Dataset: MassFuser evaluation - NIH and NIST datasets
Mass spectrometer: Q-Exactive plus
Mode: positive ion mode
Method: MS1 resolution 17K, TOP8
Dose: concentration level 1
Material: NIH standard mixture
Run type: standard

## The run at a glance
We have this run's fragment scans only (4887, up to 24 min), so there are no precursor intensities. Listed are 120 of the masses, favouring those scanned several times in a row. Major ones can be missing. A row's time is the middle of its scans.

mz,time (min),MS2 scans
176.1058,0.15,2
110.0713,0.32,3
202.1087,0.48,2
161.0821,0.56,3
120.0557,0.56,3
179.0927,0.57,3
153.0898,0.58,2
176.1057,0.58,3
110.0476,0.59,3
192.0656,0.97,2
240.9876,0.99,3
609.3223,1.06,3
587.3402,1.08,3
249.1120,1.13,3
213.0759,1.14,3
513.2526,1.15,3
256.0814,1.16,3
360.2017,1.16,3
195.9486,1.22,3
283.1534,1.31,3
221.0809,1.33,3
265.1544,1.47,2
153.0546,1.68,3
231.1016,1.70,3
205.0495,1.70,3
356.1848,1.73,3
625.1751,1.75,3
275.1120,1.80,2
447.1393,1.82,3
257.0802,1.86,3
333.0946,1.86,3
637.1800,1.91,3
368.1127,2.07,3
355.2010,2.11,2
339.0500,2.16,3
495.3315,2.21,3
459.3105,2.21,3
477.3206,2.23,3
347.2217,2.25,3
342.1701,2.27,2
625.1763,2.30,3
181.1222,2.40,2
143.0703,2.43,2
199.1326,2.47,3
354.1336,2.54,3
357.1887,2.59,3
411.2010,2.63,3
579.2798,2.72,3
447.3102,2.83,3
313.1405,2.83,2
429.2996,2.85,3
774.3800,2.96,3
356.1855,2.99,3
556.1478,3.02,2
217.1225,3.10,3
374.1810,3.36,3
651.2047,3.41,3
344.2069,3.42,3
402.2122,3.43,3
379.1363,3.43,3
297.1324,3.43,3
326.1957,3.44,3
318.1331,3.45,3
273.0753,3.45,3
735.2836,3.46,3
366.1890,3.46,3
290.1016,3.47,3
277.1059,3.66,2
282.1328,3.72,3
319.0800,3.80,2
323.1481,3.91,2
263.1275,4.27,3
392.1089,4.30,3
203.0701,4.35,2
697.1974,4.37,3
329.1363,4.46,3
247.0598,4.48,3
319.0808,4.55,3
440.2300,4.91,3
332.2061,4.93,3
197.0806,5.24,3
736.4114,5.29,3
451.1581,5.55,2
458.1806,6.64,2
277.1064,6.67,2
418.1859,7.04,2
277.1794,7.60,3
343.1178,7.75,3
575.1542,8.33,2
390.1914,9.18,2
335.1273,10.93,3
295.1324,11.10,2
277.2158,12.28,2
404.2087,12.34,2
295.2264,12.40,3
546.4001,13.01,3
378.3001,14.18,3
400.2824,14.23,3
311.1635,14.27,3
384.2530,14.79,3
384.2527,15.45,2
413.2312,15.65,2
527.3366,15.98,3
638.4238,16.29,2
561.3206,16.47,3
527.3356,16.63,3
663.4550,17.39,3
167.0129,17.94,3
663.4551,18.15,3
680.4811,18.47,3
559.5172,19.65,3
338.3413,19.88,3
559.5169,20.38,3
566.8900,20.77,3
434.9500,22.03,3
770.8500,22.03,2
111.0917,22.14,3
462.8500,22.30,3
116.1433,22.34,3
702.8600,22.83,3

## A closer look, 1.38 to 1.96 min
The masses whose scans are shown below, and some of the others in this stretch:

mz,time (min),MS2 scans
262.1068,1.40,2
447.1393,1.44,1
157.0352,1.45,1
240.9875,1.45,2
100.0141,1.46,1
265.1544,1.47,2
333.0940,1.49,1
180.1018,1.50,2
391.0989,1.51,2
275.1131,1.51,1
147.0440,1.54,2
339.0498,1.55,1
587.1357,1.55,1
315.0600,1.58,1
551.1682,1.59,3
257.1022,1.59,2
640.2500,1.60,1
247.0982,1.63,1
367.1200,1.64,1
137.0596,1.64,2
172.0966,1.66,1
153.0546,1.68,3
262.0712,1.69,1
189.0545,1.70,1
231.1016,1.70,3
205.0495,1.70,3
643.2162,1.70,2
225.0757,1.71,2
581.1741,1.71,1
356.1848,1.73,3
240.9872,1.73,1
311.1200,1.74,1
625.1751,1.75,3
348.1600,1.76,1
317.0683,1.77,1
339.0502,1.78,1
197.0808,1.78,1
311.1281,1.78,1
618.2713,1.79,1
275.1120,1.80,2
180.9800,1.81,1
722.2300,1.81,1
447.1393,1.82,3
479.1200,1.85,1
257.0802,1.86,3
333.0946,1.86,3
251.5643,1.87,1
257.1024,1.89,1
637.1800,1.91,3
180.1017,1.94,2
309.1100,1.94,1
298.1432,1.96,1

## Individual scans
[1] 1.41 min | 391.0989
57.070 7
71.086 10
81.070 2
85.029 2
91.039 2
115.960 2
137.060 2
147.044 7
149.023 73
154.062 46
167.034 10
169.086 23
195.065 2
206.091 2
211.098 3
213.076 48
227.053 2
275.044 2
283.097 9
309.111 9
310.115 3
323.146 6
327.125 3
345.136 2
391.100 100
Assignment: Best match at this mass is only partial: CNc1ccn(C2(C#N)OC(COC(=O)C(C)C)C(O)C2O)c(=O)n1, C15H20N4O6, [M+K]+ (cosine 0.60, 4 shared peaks). Formula candidates: C15H23N2O6S2+, score 0.20; C18H20ClN4O2S+, score 0.16. Small ions: 71.086 C5H11+, 57.070 C4H9+.

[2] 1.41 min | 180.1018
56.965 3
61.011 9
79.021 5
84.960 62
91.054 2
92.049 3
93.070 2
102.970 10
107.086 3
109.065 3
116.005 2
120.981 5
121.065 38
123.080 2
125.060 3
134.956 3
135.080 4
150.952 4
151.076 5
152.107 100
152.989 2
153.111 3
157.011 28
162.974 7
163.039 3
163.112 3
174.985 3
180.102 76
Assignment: Tentatively fusaric acid, CCCCc1ccc(C(=O)O)nc1 (C10H13NO2, [M+H]+).
Chance of each structure for C10H13NO2 [M+H]+: 0.54 fusaric acid, CCCCc1ccc(C(=O)O)nc1; 0.46 other
Annotated peaks: 121.065 = C8H9O+; 135.080 = C9H11O+; 151.076 = C9H11O2+; 152.107 = C9H14NO+; 180.102 = C10H14NO2+ (precursor)

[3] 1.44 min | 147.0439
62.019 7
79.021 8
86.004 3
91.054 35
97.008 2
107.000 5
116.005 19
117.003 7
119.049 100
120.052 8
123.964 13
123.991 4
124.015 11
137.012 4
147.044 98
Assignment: The ion is C9H7O2+. This scan alone may not settle the call.
Annotated peaks: 91.054 = C7H7+; 119.049 = C8H7O+; 147.044 = C9H7O2+ (precursor)

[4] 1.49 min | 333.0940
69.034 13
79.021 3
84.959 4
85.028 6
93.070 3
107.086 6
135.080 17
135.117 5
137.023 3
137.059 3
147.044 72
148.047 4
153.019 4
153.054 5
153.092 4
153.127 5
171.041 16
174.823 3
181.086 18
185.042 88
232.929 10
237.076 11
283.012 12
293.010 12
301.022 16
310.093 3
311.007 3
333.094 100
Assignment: [M+Na]+ of C15H18O7; a weak lead is 1-O-trans-cinnamoyl-beta-D-glucopyranose, O=C(C=Cc1ccccc1)OC1OC(CO)C(O)C(O)C1O or something close to it.
Chance of each structure for C15H18O7 [M+Na]+: 0.24 1-O-trans-cinnamoyl-beta-D-glucopyranose, O=C(C=Cc1ccccc1)OC1OC(CO)C(O)C(O)C1O; 0.76 other
Annotated peaks: 69.034 = C4H5O+; 85.028 = C4H5O2+; 107.086 = C8H11+; 135.080 = C9H11O+; 135.117 = C10H15+; 147.044 = C9H7O2+; 153.019 = C7H5O4+; 153.054 = C8H9O3+; 153.092 = C9H13O2+; 171.041 = C9H8NaO2+; 181.086 = C10H13O3+; 185.042 = C6H10NaO5+; 237.076 = C12H13O5+; 333.094 = C15H18NaO7+ (precursor)

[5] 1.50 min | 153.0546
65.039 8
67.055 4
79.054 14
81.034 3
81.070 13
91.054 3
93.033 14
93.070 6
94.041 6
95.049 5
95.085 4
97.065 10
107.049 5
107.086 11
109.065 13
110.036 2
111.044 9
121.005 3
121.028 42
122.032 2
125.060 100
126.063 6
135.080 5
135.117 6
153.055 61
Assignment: The ion is C8H9O3+.
Annotated peaks: 65.039 = C5H5+; 67.055 = C5H7+; 79.054 = C6H7+; 81.070 = C6H9+; 93.033 = C6H5O+; 95.049 = C6H7O+; 97.065 = C6H9O+; 107.049 = C7H7O+; 109.065 = C7H9O+; 111.044 = C6H7O2+; 121.028 = C7H5O2+; 125.060 = C7H9O2+; 153.055 = C8H9O3+ (precursor)

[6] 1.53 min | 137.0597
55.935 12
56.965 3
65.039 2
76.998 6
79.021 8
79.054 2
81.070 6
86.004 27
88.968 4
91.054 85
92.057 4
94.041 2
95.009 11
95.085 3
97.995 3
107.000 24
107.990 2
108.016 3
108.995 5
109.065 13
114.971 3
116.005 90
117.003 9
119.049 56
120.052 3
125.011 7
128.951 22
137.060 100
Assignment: The ion is C8H9O2+. This scan alone may not settle the call.

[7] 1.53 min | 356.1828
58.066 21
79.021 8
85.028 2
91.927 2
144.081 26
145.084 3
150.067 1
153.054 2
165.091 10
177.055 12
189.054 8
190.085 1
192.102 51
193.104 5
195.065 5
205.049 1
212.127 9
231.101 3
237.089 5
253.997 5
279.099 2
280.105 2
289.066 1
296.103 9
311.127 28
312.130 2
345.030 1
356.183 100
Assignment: [M]+ of C21H26NO4; a weak lead is Menisperine, COc1ccc2c(c1O)-c1c(OC)c(OC)cc3c1C(C2)[N+](C)(C)CC3 or something close to it.
Annotated peaks: 58.066 = C3H8N+; 85.028 = C4H5O2+; 144.081 = C10H10N+; 153.054 = C8H9O3+; 165.091 = C10H13O2+; 177.055 = C10H9O3+; 189.054 = C11H9O3+; 192.102 = C11H14NO2+; 195.065 = C10H11O4+; 212.127 = C11H18NO3+; 231.101 = C14H15O3+; 296.103 = C18H16O4+•; 311.127 = C19H19O4+; 356.183 = C21H26NO4+ (precursor)

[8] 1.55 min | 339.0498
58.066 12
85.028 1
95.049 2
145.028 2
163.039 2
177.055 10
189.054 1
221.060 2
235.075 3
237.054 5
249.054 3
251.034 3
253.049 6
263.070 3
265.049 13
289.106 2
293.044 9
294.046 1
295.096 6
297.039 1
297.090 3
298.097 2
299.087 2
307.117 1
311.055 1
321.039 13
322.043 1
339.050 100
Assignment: Likely formula C18H10O7 ([M+H]+, ion C18H11O7+).
Annotated peaks: 145.028 = C9H5O2+; 221.060 = C15H9O2+; 237.054 = C15H9O3+; 249.054 = C16H9O3+; 253.049 = C15H9O4+; 265.049 = C16H9O4+; 293.044 = C17H9O5+; 297.039 = C16H9O6+; 311.055 = C17H11O6+; 339.050 = C18H11O7+ (precursor)

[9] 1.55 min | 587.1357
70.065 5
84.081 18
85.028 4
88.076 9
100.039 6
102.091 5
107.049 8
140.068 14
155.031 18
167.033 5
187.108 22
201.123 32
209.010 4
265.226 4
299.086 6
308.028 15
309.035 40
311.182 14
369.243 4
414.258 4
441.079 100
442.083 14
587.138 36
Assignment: Precursor loses C6H10O4 to 441.079. Small ions: 102.091 C5H12NO+, 100.039 C4H6NO2+, 88.076 C4H10NO+, 84.081 C5H10N+, 70.065 C4H8N+.

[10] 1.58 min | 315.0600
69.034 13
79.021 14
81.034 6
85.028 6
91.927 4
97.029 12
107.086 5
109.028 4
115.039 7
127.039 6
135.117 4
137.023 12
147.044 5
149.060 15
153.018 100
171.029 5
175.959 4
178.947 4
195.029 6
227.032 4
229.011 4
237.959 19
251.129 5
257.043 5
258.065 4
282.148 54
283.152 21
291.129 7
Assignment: Small ions: 127.039 C6H7O3+, 115.039 C5H7O3+, 107.086 C8H11+, 97.029 C5H5O2+, 85.028 C4H5O2+, 81.034 C5H5O+, 69.034 C4H5O+.

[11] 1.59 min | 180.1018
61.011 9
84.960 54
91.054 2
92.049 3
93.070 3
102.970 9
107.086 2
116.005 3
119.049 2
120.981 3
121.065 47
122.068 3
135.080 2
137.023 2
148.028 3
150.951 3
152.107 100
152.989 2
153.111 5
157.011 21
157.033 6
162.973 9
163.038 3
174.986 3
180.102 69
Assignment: Tentatively fusaric acid, CCCCc1ccc(C(=O)O)nc1 (C10H13NO2, [M+H]+).
Chance of each structure for C10H13NO2 [M+H]+: 0.54 fusaric acid, CCCCc1ccc(C(=O)O)nc1; 0.46 other
Annotated peaks: 121.065 = C8H9O+; 152.107 = C9H14NO+; 180.102 = C10H14NO2+ (precursor)

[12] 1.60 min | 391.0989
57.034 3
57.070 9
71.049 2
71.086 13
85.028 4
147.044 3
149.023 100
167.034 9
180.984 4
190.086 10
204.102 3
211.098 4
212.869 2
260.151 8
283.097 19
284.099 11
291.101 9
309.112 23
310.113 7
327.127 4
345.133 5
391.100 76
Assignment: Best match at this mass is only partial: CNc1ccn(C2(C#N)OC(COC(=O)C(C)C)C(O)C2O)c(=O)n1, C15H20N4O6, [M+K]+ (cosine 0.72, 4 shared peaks). Formula candidates: C18H20ClN4O2S+, score 0.48. Small ions: 71.086 C5H11+, 57.070 C4H9+.

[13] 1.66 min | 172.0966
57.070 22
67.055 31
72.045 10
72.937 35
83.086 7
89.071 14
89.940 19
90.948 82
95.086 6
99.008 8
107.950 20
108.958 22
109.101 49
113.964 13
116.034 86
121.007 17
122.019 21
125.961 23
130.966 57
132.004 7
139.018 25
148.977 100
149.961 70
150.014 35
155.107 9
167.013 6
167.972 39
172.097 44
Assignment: Likely formula C8H13NO3 ([M+H]+, ion C8H14NO3+). Some main peaks are unassigned, so the spectrum may be mixed.

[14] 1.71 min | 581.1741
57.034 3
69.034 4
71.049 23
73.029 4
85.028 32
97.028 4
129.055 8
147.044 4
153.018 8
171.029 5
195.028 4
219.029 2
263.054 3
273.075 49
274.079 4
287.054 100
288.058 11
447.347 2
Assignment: Formula candidates: C23H33O17+, score 0.38. Small ions: 85.028 C4H5O2+, 71.049 C4H7O+.

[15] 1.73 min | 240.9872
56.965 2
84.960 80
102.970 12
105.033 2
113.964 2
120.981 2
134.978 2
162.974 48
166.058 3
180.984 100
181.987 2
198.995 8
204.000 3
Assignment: Reads as inorganic or metal-containing ion.

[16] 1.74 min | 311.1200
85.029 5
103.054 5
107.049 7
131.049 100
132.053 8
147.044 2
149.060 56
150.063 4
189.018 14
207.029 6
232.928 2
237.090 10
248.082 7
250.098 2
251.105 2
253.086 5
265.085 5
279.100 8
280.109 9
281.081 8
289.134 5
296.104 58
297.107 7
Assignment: Small ions: 103.054 C8H7+, 85.029 C4H5O2+.

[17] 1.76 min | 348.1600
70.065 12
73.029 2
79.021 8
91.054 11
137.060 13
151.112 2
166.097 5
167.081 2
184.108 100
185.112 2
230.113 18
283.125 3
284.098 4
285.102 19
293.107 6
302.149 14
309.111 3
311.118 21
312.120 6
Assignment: Small ions: 91.054 C7H7+, 70.065 C4H8N+.

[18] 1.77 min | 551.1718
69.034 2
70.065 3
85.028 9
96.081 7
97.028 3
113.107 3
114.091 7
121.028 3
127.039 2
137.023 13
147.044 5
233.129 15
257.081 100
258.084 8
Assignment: Likely formula C26H30O13 ([M+H]+, ion C26H31O13+). Class: Flavonoids.
Chance of each structure for C26H30O13 [M+H]+: 0.26 Neoliquiritin 2''-apioside, O=C1CC(c2ccc(O)cc2)Oc2cc(OC3OC(CO)C(O)C(O)C3OC3OCC(O)(CO)C3O)ccc21; 0.16 Liquiritin apioside, O=C1CC(c2ccc(OC3OC(CO)C(O)C(O)C3OC3OCC(O)(CO)C3O)cc2)Oc2cc(O)ccc21; 0.09 Isoliquiritin apioside, O=C(C=Cc1ccc(OC2OC(CO)C(O)C(O)C2OC2OCC(O)(CO)C2O)cc1)c1ccc(O)cc1O; 0.05 Liguiritigenin-7-O-apiosyl-4'-O-glucoside, O=C1CC(c2ccc(OC3OC(CO)C(O)C(O)C3O)cc2)Oc2cc(OC3OCC(O)(CO)C3O)ccc21; 0.44 other
Annotated peaks: 85.028 = C4H5O2+; 137.023 = C7H5O3+; 147.044 = C9H7O2+; 257.081 = C15H13O4+

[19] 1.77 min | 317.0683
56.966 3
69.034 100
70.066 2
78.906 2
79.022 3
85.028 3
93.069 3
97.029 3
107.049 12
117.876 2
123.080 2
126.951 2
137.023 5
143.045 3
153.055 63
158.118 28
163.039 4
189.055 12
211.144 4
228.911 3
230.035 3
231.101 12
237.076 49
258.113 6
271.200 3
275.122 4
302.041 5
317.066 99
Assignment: Small ions: 107.049 C7H7O+, 69.034 C4H5O+.

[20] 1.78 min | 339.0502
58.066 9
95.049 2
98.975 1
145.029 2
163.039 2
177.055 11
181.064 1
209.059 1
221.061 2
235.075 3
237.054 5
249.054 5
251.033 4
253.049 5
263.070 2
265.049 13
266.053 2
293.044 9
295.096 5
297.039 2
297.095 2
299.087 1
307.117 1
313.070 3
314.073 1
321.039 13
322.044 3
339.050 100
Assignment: Likely formula C18H10O7 ([M+H]+, ion C18H11O7+).
Annotated peaks: 145.029 = C9H5O2+; 209.059 = C14H9O2+; 221.061 = C15H9O2+; 237.054 = C15H9O3+; 249.054 = C16H9O3+; 253.049 = C15H9O4+; 265.049 = C16H9O4+; 293.044 = C17H9O5+; 297.039 = C16H9O6+; 339.050 = C18H11O7+ (precursor)

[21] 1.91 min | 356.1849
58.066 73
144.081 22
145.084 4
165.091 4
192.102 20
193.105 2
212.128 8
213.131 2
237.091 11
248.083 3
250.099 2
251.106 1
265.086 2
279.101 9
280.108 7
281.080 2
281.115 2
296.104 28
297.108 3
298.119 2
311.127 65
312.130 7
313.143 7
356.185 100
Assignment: [M]+ of C21H26NO4; a weak lead is Menisperine, COc1ccc2c(c1O)-c1c(OC)c(OC)cc3c1C(C2)[N+](C)(C)CC3 or something close to it.
Annotated peaks: 58.066 = C3H8N+; 144.081 = C10H10N+; 165.091 = C10H13O2+; 192.102 = C11H14NO2+; 212.128 = C11H18NO3+; 237.091 = C16H13O2+; 279.101 = C18H15O3+; 296.104 = C18H16O4+•; 311.127 = C19H19O4+; 313.143 = C19H21O4+; 356.185 = C21H26NO4+ (precursor)

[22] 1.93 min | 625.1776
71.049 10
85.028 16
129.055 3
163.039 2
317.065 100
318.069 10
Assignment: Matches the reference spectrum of isorhamnetin-3-O-rutinoside. Formula C28H32O16, ion [M+H]+, structure COc1cc(-c2oc3cc(O)cc(O)c3c(=O)c2OC2OC(COC3OC(C)C(O)C(O)C3O)C(O)C(O)C2O)ccc1O. Isomers are not excluded.
Annotated peaks: 71.049 = C4H7O+; 85.028 = C4H5O2+; 129.055 = C6H9O3+; 317.065 = C16H13O7+

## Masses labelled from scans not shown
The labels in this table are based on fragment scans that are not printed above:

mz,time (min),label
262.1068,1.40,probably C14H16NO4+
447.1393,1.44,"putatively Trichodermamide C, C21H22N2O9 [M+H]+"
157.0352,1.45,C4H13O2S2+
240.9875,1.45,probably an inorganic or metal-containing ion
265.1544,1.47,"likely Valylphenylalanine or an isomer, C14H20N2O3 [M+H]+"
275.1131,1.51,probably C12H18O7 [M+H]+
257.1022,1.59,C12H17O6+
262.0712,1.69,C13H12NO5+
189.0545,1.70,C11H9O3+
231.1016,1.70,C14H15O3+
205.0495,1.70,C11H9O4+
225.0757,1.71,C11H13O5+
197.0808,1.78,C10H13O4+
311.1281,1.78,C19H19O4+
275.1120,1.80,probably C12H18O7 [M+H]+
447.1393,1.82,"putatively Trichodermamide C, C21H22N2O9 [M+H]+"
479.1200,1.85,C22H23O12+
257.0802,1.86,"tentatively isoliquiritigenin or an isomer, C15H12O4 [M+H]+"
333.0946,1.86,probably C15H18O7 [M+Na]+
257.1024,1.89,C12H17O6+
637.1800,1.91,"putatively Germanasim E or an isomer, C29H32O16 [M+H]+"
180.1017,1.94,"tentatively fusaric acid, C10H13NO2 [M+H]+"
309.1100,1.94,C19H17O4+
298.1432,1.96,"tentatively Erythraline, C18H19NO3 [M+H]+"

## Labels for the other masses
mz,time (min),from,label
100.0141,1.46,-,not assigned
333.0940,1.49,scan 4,"tentatively 1-O-trans-cinnamoyl-beta-D-glucopyranose or an isomer, C15H18O7 [M+Na]+"
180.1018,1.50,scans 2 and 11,"tentatively fusaric acid, C10H13NO2 [M+H]+"
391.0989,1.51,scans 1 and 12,not assigned
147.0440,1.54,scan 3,probably C9H7O2+
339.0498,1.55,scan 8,probably C18H10O7 [M+H]+
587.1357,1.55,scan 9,not assigned
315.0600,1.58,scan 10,not assigned
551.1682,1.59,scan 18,probably C26H30O13 [M+H]+
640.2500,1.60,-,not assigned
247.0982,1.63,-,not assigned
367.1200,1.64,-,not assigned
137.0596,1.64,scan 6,probably C8H9O2+
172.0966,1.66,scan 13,probably C8H13NO3 [M+H]+ (the spectrum may be mixed)
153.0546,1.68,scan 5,C8H9O3+
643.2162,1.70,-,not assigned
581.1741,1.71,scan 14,not assigned
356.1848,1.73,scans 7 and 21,"tentatively Menisperine or an isomer, C21H26NO4 [M]+"
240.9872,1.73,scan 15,probably an inorganic or metal-containing ion
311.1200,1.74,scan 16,not assigned
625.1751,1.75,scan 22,"putatively isorhamnetin-3-O-rutinoside or an isomer, C28H32O16 [M+H]+"
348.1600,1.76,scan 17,not assigned
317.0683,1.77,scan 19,not assigned
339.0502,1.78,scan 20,probably C18H10O7 [M+H]+
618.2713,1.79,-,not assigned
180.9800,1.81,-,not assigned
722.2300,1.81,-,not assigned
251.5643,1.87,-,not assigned